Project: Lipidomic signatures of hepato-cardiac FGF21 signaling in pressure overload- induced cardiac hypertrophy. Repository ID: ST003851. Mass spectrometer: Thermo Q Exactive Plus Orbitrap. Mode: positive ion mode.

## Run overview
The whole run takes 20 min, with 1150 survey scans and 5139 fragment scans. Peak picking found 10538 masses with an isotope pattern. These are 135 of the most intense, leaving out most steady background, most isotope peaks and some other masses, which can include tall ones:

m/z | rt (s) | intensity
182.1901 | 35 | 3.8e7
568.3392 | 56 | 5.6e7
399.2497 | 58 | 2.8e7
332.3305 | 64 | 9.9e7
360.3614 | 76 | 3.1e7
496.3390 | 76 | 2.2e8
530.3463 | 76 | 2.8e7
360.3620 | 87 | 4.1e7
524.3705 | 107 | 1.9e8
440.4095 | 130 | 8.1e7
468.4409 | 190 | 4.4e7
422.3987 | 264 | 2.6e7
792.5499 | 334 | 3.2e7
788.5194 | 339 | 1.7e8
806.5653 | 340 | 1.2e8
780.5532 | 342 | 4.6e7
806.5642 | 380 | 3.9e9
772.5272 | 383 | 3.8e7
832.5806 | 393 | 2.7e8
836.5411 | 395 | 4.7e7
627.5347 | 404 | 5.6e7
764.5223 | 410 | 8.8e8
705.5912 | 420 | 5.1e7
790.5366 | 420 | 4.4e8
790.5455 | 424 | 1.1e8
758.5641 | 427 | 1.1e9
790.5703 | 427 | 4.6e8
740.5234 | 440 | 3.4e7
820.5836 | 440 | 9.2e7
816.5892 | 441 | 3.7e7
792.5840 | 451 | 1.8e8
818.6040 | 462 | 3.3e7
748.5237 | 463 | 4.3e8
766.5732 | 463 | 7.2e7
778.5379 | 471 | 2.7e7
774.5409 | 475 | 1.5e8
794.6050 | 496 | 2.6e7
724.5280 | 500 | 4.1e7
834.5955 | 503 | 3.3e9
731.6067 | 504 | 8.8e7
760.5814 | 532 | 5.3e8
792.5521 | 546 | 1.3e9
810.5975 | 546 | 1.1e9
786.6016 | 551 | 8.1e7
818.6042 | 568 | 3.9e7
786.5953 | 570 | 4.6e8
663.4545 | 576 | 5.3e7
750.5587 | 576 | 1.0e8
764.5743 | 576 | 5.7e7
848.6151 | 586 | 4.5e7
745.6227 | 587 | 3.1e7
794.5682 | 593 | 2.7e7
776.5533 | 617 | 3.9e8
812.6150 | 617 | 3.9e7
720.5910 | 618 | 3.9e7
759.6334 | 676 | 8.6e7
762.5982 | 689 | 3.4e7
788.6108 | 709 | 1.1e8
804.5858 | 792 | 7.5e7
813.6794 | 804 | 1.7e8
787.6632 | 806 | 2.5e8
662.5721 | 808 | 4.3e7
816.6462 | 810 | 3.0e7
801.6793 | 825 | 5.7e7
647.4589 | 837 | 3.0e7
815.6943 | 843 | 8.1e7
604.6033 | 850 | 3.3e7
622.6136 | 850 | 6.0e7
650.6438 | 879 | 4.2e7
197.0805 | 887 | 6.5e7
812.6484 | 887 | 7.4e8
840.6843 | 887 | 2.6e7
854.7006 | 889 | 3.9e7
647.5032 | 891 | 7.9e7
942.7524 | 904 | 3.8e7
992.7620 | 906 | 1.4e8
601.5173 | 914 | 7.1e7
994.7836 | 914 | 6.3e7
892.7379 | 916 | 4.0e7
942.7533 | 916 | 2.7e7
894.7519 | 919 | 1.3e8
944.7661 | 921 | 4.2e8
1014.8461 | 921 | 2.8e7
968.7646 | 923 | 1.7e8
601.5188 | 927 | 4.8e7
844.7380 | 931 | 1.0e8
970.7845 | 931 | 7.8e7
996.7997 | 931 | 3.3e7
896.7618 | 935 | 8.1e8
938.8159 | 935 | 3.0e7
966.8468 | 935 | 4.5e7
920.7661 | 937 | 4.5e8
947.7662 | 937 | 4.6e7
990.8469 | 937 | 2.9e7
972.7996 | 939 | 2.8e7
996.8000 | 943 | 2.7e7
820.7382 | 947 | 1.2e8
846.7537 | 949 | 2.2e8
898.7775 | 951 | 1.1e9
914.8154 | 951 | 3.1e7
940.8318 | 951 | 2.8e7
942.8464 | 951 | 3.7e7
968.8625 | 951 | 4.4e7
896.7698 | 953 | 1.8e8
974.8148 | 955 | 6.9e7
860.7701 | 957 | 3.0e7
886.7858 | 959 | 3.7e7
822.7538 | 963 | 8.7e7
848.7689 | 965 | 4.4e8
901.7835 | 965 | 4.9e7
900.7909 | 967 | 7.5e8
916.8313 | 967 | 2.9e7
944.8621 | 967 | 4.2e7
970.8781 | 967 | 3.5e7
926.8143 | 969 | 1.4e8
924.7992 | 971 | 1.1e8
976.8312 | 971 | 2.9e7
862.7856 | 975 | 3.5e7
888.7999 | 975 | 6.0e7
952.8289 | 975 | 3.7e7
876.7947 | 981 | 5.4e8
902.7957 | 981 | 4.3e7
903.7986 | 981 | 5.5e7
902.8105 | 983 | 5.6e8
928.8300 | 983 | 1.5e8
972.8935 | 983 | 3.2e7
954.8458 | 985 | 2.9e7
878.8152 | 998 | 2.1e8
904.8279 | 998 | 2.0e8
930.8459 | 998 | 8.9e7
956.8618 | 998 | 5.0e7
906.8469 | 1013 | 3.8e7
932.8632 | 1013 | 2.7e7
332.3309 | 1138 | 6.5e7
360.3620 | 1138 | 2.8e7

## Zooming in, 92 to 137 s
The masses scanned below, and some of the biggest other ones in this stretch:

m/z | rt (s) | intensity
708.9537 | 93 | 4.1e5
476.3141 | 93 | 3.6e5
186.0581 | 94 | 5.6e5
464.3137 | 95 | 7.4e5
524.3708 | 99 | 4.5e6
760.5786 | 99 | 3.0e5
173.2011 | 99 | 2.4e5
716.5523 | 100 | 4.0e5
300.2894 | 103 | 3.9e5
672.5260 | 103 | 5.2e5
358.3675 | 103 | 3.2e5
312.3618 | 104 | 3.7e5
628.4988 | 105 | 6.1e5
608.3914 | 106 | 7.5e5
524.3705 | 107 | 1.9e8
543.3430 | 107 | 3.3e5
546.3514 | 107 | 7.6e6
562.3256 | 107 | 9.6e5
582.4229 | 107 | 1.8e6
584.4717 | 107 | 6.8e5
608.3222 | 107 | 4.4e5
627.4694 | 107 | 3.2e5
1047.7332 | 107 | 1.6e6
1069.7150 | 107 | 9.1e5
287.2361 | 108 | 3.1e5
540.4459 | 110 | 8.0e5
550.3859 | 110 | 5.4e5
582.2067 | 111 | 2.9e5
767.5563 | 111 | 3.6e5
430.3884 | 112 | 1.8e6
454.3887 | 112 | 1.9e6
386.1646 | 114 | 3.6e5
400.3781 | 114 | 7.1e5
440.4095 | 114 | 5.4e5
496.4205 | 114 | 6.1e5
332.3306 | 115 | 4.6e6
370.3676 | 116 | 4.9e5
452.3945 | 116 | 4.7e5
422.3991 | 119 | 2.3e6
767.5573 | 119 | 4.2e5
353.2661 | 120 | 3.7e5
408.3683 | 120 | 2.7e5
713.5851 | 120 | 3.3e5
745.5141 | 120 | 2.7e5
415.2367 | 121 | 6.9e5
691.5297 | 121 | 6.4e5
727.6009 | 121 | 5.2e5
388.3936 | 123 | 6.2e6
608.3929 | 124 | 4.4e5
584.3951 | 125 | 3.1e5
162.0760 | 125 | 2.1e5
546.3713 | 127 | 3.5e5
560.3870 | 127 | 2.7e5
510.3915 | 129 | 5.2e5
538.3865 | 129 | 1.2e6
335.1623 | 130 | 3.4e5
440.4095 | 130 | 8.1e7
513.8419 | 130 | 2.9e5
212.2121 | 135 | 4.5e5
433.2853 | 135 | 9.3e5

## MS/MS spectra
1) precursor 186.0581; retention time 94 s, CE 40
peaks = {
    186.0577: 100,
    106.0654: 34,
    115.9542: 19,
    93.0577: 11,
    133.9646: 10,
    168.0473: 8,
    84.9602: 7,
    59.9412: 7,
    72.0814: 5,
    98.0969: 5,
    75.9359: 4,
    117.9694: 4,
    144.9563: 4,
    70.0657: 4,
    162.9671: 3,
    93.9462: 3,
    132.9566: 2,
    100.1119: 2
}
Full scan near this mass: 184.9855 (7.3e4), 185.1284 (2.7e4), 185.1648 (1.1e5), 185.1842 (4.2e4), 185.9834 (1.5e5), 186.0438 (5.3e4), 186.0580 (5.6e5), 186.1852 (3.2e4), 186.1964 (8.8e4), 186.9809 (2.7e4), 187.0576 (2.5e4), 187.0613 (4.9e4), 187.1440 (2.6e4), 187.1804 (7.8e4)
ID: Best ion formula, uncertain: C8H12NO2S+. The call may need more than this one scan. (p = 0.74).
Fragment ions:
  70.0657 C4H8N+
  72.0814 C4H10N+
  93.0577 C6H7N+•
  98.0969 C6H12N+
  106.0654 C7H8N+
  168.0473 C8H10NOS+
  186.0577 precursor

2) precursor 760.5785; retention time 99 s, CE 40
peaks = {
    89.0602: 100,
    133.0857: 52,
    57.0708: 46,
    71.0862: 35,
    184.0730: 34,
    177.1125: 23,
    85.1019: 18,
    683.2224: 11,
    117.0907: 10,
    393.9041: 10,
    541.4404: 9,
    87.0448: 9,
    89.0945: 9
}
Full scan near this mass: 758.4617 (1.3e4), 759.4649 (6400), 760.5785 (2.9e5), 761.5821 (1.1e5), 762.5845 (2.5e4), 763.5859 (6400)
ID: Small ions: 89.0602 C4H9O2+, 87.0448 C4H7O2+, 85.1019 C6H13+, 71.0862 C5H11+, 57.0708 C4H9+. Possible markers: 89.0602 (polyethylene glycol unit).

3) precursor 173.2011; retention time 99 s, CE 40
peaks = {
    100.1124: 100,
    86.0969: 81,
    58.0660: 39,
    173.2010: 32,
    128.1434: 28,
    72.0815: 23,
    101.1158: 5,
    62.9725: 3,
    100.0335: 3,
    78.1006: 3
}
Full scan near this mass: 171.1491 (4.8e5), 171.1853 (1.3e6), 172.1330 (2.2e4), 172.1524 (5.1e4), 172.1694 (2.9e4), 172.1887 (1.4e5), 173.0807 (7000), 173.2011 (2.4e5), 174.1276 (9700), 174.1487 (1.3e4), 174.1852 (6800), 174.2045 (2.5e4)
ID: Likely formula C10H24N2 ([M+H]+, ion C10H25N2+). (p = 0.98).
Candidates for C10H24N2 [M+H]+, with the chance of each:
  1-N,1-N,3-N-triethylbutane-1,3-diamine, CCNC(C)CCN(CC)CC 0.14
  not listed 0.86
Fragment ions:
  58.0660 C3H8N+
  72.0815 C4H10N+
  86.0969 C5H12N+
  100.1124 C6H14N+
  128.1434 C8H18N+
  173.2010 precursor

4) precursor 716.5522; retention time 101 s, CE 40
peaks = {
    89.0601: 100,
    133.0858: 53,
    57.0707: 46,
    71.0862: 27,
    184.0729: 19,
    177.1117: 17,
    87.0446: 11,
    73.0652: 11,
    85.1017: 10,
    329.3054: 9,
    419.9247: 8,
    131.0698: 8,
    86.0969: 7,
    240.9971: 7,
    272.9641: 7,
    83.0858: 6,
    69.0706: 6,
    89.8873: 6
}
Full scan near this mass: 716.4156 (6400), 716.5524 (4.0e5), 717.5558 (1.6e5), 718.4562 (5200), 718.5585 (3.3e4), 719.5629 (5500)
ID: Tentatively CCCCCCCCCCCCCCOCCOCCOCCOCCOCCOCCOCCOCCOCCOCCOCCO or a related isomer (C36H74O12, [M+NH4]+). (p = 0.55). Class: Organooxygen compounds.
Fragment ions:
  57.0707 C4H9+
  69.0706 C5H9+
  71.0862 C5H11+
  73.0652 C4H9O+
  83.0858 C6H11+
  85.1017 C6H13+
  87.0446 C4H7O2+
  89.0601 C4H9O2+
  131.0698 C6H11O3+
  133.0858 C6H13O3+
  177.1117 C8H17O4+
  329.3054 C20H41O3+

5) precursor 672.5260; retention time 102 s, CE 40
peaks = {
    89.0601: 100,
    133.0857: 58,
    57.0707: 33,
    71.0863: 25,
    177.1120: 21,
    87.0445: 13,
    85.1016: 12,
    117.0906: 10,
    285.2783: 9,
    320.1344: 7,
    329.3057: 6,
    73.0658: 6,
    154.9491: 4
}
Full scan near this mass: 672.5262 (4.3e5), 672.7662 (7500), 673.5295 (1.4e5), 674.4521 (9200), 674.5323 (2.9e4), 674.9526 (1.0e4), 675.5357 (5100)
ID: Tentatively CCCCCCCCCCCCCCOCCOCCOCCOCCOCCOCCOCCOCCOCCOCCO or a related isomer (C34H70O11, [M+NH4]+). (p = 0.60).
Fragment ions:
  57.0707 C4H9+
  71.0863 C5H11+
  73.0658 C4H9O+
  85.1016 C6H13+
  87.0445 C4H7O2+
  89.0601 C4H9O2+
  117.0906 C6H13O2+
  133.0857 C6H13O3+
  177.1120 C8H17O4+
  285.2783 C18H37O2+
  329.3057 C20H41O3+

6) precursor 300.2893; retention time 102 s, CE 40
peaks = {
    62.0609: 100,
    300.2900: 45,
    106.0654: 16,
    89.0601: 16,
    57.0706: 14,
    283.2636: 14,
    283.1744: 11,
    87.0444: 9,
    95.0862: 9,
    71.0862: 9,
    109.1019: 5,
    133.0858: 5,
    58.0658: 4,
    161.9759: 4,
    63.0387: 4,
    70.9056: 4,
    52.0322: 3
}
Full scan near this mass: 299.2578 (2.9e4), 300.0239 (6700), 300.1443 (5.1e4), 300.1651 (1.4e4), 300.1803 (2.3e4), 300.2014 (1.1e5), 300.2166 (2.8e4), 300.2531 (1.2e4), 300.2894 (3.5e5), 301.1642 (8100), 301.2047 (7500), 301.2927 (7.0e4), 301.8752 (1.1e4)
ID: NAE 16:0, C18H37NO2, [M+H]+; N-acylethanolamine by its class-specific fragments.
Fragment ions:
  57.0706 C4H9+
  58.0658 C3H8N+
  62.0609 C2H8NO+
  71.0862 C5H11+
  87.0444 C4H7O2+
  95.0862 C7H11+
  109.1019 C8H13+
  283.2636 C18H35O2+
  300.2900 precursor

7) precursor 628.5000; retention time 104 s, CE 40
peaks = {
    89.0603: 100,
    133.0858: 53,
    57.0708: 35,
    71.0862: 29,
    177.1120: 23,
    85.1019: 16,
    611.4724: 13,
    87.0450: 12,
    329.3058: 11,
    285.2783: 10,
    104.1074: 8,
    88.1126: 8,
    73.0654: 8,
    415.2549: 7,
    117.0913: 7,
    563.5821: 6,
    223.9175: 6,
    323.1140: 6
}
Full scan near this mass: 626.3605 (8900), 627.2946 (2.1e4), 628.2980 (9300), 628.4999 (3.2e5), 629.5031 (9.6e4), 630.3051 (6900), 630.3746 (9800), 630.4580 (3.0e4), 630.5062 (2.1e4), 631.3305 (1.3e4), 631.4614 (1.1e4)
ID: The ion is C32H70NO10+. (p = 0.99). Class: Organooxygen compounds.
Fragment ions:
  57.0708 C4H9+
  71.0862 C5H11+
  73.0654 C4H9O+
  85.1019 C6H13+
  87.0450 C4H7O2+
  89.0603 C4H9O2+
  117.0913 C6H13O2+
  133.0858 C6H13O3+
  177.1120 C8H17O4+
  285.2783 C18H37O2+
  329.3058 C20H41O3+
  415.2549 C18H39O10+
  611.4724 C32H67O10+

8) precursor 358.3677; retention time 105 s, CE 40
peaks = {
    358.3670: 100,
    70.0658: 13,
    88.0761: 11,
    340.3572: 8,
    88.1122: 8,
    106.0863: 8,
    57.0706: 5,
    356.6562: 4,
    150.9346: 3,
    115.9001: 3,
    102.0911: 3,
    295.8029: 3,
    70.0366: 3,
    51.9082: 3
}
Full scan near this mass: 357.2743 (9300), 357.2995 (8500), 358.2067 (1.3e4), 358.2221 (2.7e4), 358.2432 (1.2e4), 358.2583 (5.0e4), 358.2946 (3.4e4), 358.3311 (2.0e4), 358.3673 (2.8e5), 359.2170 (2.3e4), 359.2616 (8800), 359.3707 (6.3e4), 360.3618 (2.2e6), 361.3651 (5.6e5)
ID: The ion is C22H48NO2+. (p = 1.00).
Fragment ions:
  57.0706 C4H9+
  340.3572 C22H46NO+
  358.3670 precursor

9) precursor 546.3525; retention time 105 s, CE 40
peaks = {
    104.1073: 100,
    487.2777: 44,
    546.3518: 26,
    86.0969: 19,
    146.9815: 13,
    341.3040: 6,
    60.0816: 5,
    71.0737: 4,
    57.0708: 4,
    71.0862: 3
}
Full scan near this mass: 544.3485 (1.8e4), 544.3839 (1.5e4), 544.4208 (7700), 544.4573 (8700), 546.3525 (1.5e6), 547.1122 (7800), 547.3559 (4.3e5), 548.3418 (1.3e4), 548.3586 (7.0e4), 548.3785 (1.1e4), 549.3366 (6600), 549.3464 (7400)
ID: The ion is C26H54NNaO7P+. (p = 1.00). Class: Glycerophospholipids.
Fragment ions:
  60.0816 C3H10N+
  86.0969 C5H12N+
  104.1073 C5H14NO+
  146.9815 C2H5NaO4P+
  341.3040 C21H41O3+
  546.3518 precursor

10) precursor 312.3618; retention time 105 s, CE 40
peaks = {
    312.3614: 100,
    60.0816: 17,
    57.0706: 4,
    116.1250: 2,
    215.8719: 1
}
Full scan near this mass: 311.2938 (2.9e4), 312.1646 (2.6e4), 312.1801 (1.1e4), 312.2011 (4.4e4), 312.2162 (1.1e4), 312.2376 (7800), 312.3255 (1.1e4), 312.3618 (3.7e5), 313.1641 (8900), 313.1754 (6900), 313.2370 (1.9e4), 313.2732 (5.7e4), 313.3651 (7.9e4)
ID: The ion is C21H46N+. (p = 0.96). Class: Organonitrogen compounds.
Fragment ions:
  57.0706 C4H9+
  60.0816 C3H10N+
  312.3614 precursor

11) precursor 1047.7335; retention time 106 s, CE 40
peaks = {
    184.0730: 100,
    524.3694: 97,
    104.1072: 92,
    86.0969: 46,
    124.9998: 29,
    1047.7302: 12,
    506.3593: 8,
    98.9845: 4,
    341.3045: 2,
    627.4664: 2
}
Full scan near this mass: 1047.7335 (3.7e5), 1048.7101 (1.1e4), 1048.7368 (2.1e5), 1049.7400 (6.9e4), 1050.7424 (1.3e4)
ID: Appears at about the same time as scan 9, and the two masses fit one molecule, C26H54NO7P, as [M+Na]+ there and [2M+H]+ here. That would make the ion C52H109N2O14P2+.
Fragment ions:
  86.0969 C5H12N+
  98.9845 H4O4P+
  104.1072 C5H14NO+
  124.9998 C2H6O4P+
  184.0730 C5H15NO4P+
  1047.7302 precursor

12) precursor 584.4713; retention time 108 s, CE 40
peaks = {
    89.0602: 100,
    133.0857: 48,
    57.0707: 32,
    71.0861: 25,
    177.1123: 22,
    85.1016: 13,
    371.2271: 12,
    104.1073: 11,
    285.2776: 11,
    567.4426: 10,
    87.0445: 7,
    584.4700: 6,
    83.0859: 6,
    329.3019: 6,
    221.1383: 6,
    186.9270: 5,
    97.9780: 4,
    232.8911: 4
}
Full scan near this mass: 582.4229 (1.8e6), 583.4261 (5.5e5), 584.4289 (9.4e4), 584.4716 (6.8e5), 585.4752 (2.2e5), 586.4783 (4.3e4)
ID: The ion is C30H66NO9+. (p = 0.98).
Fragment ions:
  57.0707 C4H9+
  71.0861 C5H11+
  83.0859 C6H11+
  85.1016 C6H13+
  87.0445 C4H7O2+
  89.0602 C4H9O2+
  133.0857 C6H13O3+
  177.1123 C8H17O4+
  221.1383 C10H21O5+
  371.2271 C16H35O9+
  584.4700 precursor

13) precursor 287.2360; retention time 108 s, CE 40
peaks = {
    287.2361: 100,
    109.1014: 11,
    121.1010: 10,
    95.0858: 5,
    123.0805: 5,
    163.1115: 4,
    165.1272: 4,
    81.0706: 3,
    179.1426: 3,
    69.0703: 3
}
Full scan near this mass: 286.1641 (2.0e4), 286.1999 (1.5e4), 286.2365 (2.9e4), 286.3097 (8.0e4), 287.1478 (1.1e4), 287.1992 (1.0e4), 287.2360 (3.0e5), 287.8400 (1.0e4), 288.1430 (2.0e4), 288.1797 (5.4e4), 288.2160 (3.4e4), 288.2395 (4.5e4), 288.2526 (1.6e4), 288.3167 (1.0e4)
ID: Best ion formula, uncertain: C20H31O+. (p = 0.62).
Fragment ions:
  69.0703 C5H9+
  81.0706 C6H9+
  95.0858 C7H11+
  109.1014 C8H13+
  121.1010 C9H13+
  123.0805 C8H11O+
  163.1115 C11H15O+
  165.1272 C11H17O+
  179.1426 C12H19O+
  287.2361 precursor

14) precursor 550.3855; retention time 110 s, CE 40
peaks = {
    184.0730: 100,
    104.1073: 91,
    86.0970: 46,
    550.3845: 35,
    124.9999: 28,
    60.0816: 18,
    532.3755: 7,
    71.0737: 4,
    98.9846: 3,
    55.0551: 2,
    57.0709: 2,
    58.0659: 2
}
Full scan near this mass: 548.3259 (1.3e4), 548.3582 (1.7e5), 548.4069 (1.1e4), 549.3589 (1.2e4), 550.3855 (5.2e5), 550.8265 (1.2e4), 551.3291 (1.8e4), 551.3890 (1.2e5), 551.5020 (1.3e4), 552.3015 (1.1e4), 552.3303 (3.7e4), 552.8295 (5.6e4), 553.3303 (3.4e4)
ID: Fragments are those of a lysophosphatidylcholine. Mass fits LPC 20:1, C28H56NO7P, as [M+H]+. The chain is known only by its carbons and double bonds.
Fragment ions:
  60.0816 C3H10N+
  86.0970 C5H12N+
  104.1073 C5H14NO+
  124.9999 C2H6O4P+
  184.0730 C5H15NO4P+
  532.3755 C28H55NO6P+
  550.3845 precursor

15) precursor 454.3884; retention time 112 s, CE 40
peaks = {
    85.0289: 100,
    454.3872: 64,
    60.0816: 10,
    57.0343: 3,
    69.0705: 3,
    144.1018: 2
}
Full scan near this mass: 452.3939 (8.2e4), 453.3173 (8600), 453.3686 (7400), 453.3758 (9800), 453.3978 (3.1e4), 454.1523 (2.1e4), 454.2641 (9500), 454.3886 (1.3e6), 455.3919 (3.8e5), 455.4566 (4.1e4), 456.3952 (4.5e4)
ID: [M+H]+ of CAR 20:1, C27H51NO4 (rule-based lipid annotation).
Fragment ions:
  60.0816 C3H10N+
  85.0289 C4H5O2+
  454.3872 precursor

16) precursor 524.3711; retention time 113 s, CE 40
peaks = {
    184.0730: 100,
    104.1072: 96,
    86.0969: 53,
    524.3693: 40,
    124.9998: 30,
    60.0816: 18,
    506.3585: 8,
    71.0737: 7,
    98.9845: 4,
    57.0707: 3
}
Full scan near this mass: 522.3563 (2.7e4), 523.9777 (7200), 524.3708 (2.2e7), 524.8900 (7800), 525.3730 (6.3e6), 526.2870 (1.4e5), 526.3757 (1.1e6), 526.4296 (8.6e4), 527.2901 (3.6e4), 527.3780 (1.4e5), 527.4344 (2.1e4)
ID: Appears at about the same time as scan 9, and the two masses fit one molecule, C26H54NO7P, as [M+Na]+ there and [M+H]+ here. Level 3: LPC 18:0 | C26H54NO7P | [M+H]+.
Fragment ions:
  60.0816 C3H10N+
  86.0969 C5H12N+
  104.1072 C5H14NO+
  124.9998 C2H6O4P+
  184.0730 C5H15NO4P+
  524.3693 precursor

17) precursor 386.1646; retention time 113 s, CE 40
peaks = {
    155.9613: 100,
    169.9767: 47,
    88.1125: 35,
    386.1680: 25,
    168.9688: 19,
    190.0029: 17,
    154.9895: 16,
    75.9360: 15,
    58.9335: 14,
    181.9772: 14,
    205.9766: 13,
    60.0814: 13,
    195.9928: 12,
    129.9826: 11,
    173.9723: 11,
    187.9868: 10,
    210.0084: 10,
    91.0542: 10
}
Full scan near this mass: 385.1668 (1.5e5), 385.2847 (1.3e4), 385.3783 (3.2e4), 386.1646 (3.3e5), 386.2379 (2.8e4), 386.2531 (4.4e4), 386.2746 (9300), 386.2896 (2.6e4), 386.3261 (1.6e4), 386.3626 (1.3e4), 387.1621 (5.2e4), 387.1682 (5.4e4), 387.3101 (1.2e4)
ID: Small ions: 91.0542 C7H7+, 88.1125 C5H14N+, 60.0814 C3H10N+.

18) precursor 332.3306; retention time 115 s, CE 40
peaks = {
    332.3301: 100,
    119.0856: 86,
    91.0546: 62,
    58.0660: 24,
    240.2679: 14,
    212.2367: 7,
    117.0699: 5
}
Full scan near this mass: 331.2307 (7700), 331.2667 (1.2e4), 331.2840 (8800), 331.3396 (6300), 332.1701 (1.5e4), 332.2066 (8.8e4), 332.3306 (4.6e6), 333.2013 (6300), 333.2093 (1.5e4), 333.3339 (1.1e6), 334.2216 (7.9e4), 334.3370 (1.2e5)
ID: Best ion formula, uncertain: C23H42N+. (p = 0.79).
Candidates for C23H42N [M]+, with the chance of each:
  dodecyl-[(4-ethylphenyl)methyl]-dimethylazanium, CCCCCCCCCCCC[N+](C)(C)Cc1ccc(CC)cc1 0.27
  Benzyl-dimethyl-tetradecylammonium, CCCCCCCCCCCCCC[N+](C)(C)Cc1ccccc1 0.08
  dodecyl-dimethyl-(1-phenylpropan-2-yl)azanium, CCCCCCCCCCCC[N+](C)(C)C(C)Cc1ccccc1 0.06
  not listed 0.59
Fragment ions:
  58.0660 C3H8N+
  91.0546 C7H7+
  117.0699 C9H9+
  119.0856 C9H11+
  212.2367 C14H30N+
  332.3301 precursor

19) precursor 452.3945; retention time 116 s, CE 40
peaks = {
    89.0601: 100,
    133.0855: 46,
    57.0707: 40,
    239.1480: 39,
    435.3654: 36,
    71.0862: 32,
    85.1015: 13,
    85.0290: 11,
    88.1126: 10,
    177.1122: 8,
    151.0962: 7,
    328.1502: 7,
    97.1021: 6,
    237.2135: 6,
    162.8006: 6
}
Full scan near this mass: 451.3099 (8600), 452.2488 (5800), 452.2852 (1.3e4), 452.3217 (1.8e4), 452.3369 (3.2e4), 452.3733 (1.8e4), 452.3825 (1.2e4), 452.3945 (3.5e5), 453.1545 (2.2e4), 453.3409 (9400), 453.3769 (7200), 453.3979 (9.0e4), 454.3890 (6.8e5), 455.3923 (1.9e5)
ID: Tentatively CCCCCCCCCCCCCCOCCOCCOCCOCCOCCO or a related isomer (C24H50O6, [M+NH4]+). (p = 0.54). Class: Organooxygen compounds.
Fragment ions:
  57.0707 C4H9+
  71.0862 C5H11+
  85.0290 C4H5O2+
  85.1015 C6H13+
  97.1021 C7H13+
  151.0962 C6H15O4+

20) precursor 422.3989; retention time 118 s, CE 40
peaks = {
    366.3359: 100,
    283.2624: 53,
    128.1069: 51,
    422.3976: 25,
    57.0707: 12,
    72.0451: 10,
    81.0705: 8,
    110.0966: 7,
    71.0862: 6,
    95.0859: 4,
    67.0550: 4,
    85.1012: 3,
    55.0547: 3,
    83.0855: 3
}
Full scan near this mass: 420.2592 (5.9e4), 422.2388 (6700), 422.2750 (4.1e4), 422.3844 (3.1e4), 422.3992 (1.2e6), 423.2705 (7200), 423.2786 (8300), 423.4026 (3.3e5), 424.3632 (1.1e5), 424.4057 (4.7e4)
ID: Best ion formula, uncertain: C27H52NO2+. (p = 0.51).
Fragment ions:
  57.0707 C4H9+
  71.0862 C5H11+
  72.0451 C3H6NO+
  81.0705 C6H9+
  110.0966 C7H12N+
  128.1069 C7H14NO+
  283.2624 C18H35O2+
  366.3359 C23H44NO2+
  422.3976 precursor

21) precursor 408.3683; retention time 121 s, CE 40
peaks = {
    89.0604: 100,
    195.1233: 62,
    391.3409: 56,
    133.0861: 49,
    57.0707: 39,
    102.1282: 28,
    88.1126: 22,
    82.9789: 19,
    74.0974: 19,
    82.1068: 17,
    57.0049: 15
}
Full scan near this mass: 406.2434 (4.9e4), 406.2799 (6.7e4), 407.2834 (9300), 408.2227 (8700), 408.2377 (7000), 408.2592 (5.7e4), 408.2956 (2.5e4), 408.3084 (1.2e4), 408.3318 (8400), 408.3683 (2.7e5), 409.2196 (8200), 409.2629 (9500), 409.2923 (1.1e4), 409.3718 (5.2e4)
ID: Best ion formula, uncertain: C22H50NO5+. (p = 0.72).
Fragment ions:
  57.0707 C4H9+
  195.1233 C8H19O5+
  391.3409 C22H47O5+

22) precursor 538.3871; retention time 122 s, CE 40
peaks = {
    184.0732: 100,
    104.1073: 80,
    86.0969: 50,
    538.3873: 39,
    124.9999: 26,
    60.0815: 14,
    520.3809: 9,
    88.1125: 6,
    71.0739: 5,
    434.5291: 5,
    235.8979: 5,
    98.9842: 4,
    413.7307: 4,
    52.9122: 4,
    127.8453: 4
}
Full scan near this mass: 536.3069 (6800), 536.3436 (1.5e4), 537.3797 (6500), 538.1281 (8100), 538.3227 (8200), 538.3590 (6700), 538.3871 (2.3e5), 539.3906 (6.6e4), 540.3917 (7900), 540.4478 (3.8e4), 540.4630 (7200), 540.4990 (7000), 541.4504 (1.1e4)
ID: Lipid: LPC 19:0 (C27H56NO7P, [M+H]+).
Fragment ions:
  60.0815 C3H10N+
  86.0969 C5H12N+
  88.1125 C5H14N+
  98.9842 H4O4P+
  104.1073 C5H14NO+
  124.9999 C2H6O4P+
  184.0732 C5H15NO4P+
  520.3809 C27H55NO6P+
  538.3873 precursor

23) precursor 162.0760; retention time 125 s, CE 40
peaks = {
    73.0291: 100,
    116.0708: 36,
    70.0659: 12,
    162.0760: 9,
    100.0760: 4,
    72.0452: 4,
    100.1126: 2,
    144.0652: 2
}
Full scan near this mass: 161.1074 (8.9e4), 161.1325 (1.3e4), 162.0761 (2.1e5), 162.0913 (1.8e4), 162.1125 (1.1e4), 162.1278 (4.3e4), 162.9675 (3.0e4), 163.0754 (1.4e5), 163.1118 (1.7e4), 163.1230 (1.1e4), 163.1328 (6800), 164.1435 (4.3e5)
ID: The ion is C6H12NO4+. (p = 0.99).
Fragment ions:
  70.0659 C4H8N+
  73.0291 C3H5O2+
  100.0760 C5H10NO+
  116.0708 C5H10NO2+
  162.0760 precursor

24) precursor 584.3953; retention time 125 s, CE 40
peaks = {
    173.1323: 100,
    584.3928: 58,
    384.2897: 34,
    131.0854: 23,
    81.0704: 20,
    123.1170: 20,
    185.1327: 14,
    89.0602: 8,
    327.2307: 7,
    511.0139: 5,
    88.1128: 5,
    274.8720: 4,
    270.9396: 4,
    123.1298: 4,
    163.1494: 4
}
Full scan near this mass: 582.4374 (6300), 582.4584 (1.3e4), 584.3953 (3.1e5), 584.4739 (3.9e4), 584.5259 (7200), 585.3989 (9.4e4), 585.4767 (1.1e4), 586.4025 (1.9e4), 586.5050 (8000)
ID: Ranked ion formulas (unconfirmed): C35H54NO6+ 0.65. Under C35H54NO6+: assigned ions: 384.2897 C25H38NO2+, 185.1327 C14H17+, 173.1323 C13H17+, 163.1494 C12H19+, 131.0854 C10H11+, 123.1170 C9H15+, 81.0704 C6H9+.

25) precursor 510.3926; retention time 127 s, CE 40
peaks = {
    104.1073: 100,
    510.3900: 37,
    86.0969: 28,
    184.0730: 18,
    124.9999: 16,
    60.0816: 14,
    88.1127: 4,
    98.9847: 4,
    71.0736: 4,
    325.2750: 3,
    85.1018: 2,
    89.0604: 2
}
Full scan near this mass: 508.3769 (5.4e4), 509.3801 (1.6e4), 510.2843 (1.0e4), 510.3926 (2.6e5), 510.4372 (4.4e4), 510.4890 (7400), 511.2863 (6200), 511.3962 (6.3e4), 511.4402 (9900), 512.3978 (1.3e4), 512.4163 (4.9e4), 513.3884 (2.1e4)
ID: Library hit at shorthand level: LPC O-18:0 | C26H56NO6P | [M+H]+.
Fragment ions:
  60.0816 C3H10N+
  85.1018 C6H13+
  86.0969 C5H12N+
  104.1073 C5H14NO+
  124.9999 C2H6O4P+
  184.0730 C5H15NO4P+
  510.3900 precursor

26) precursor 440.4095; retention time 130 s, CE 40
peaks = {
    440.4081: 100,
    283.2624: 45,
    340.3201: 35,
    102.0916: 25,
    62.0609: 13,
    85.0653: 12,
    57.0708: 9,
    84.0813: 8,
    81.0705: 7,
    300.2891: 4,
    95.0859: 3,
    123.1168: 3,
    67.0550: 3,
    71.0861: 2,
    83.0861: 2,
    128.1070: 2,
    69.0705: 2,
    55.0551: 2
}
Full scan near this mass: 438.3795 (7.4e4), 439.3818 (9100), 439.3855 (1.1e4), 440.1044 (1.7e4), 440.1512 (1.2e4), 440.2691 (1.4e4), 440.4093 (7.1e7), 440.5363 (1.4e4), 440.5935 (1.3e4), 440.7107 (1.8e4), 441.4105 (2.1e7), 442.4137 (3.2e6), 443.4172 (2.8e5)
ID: Likely formula C27H53NO3 ([M+H]+, ion C27H54NO3+). (p = 0.98). Class: Fatty Acyls.
Candidates for C27H53NO3 [M+H]+, with the chance of each:
  CCCCCCCCCCCCCCCC(=O)OCCN1C(C)(C)CC(O)CC1(C)C (in silico) 0.20
  not listed 0.80
Fragment ions:
  57.0708 C4H9+
  62.0609 C2H8NO+
  67.0550 C5H7+
  71.0861 C5H11+
  81.0705 C6H9+
  83.0861 C6H11+
  84.0813 C5H10N+
  85.0653 C5H9O+
  95.0859 C7H11+
  102.0916 C5H12NO+
  123.1168 C9H15+
  283.2624 C18H35O2+
  300.2891 C18H38NO2+
  340.3201 C21H42NO2+
  440.4081 precursor

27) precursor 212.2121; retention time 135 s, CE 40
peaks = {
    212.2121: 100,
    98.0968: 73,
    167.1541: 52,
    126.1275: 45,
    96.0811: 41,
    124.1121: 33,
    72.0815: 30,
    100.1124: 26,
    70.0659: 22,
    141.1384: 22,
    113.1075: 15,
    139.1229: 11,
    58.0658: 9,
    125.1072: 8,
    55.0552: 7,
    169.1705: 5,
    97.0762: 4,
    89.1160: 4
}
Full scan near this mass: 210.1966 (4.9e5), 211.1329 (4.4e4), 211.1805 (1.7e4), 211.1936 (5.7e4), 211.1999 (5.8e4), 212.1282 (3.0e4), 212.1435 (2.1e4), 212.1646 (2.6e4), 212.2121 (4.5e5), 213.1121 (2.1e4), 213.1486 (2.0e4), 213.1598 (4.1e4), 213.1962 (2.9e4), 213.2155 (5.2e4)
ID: The ion is C12H26N3+. This ion alone may not settle the call. (p = 0.98).
Fragment ions:
  55.0552 C4H7+
  58.0658 C3H8N+
  70.0659 C4H8N+
  72.0815 C4H10N+
  96.0811 C6H10N+
  97.0762 C5H9N2+
  98.0968 C6H12N+
  100.1124 C6H14N+
  113.1075 C6H13N2+
  124.1121 C8H14N+
  125.1072 C7H13N2+
  126.1275 C8H16N+
  139.1229 C8H15N2+
  141.1384 C8H17N2+
  167.1541 C10H19N2+
  169.1705 C10H21N2+
  212.2121 precursor

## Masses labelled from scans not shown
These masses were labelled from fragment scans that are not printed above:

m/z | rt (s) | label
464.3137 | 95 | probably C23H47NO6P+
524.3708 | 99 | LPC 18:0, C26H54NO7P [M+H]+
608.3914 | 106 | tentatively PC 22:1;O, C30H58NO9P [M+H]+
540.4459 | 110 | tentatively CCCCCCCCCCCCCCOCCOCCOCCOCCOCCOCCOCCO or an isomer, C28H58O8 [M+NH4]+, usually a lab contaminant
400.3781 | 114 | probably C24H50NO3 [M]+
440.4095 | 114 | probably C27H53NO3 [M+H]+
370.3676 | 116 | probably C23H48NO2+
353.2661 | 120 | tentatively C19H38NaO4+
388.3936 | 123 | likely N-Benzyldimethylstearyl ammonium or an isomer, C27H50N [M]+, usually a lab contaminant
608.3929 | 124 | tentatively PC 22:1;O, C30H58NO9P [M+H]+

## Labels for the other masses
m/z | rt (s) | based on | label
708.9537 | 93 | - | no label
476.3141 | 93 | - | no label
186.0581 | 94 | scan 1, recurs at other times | tentatively C8H12NO2S+ (perhaps background, or a peak's tail)
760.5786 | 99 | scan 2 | no label
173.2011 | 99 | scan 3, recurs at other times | probably C10H24N2 [M+H]+ (perhaps background, or a peak's tail)
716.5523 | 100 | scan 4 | tentatively CCCCCCCCCCCCCCOCCOCCOCCOCCOCCOCCOCCOCCOCCOCCOCCO or an isomer, C36H74O12 [M+NH4]+, usually a lab contaminant
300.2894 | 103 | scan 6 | NAE 16:0, C18H37NO2 [M+H]+
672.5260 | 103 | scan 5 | tentatively CCCCCCCCCCCCCCOCCOCCOCCOCCOCCOCCOCCOCCOCCOCCO or an isomer, C34H70O11 [M+NH4]+, usually a lab contaminant
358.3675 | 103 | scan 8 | C22H48NO2+
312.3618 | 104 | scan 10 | C21H46N+
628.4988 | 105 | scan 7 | C32H70NO10+
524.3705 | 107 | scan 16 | LPC 18:0, C26H54NO7P [M+H]+
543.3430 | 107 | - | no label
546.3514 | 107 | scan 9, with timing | probably [M+Na]+ of the molecule that gives 524.3705 (LPC 18:0)
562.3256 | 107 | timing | probably [M+K]+ of the molecule that gives 524.3705 (LPC 18:0)
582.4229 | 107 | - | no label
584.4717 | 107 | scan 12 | C30H66NO9+
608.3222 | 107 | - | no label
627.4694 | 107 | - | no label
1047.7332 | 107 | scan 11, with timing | probably [2M+H]+ of the molecule that gives 524.3705 (LPC 18:0)
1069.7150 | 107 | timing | probably [2M+Na]+ of the molecule that gives 524.3705 (LPC 18:0)
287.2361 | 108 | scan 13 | tentatively C20H31O+
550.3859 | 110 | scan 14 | LPC 20:1, C28H56NO7P [M+H]+
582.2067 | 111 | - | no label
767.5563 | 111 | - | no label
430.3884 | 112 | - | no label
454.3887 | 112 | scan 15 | CAR 20:1, C27H51NO4 [M+H]+
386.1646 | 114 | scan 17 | no label
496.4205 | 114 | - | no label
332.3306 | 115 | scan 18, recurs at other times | tentatively C23H42N+ (perhaps background, or a peak's tail)
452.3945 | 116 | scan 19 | tentatively CCCCCCCCCCCCCCOCCOCCOCCOCCOCCO or an isomer, C24H50O6 [M+NH4]+, usually a lab contaminant
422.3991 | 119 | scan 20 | tentatively C27H52NO2+
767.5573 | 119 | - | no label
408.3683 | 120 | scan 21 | tentatively C22H50NO5+
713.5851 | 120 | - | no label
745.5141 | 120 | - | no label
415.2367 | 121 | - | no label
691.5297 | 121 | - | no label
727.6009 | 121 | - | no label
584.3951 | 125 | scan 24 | no label
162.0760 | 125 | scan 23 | C6H12NO4+
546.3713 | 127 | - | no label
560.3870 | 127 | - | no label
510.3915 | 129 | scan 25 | putatively LPC O-18:0, C26H56NO6P [M+H]+
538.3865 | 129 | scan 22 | LPC 19:0, C27H56NO7P [M+H]+
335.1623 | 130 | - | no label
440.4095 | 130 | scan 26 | probably C27H53NO3 [M+H]+
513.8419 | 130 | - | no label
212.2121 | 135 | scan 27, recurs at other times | probably C12H26N3+ (perhaps background, or a peak's tail)
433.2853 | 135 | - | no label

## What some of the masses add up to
- At 107 s, 5 masses probably come from one molecule, LPC 18:0 (C26H54NO7P): 524.3705 [M+H]+, 546.3514 [M+Na]+, 562.3256 [M+K]+, 1047.7332 [2M+H]+ and 1069.7150 [2M+Na]+.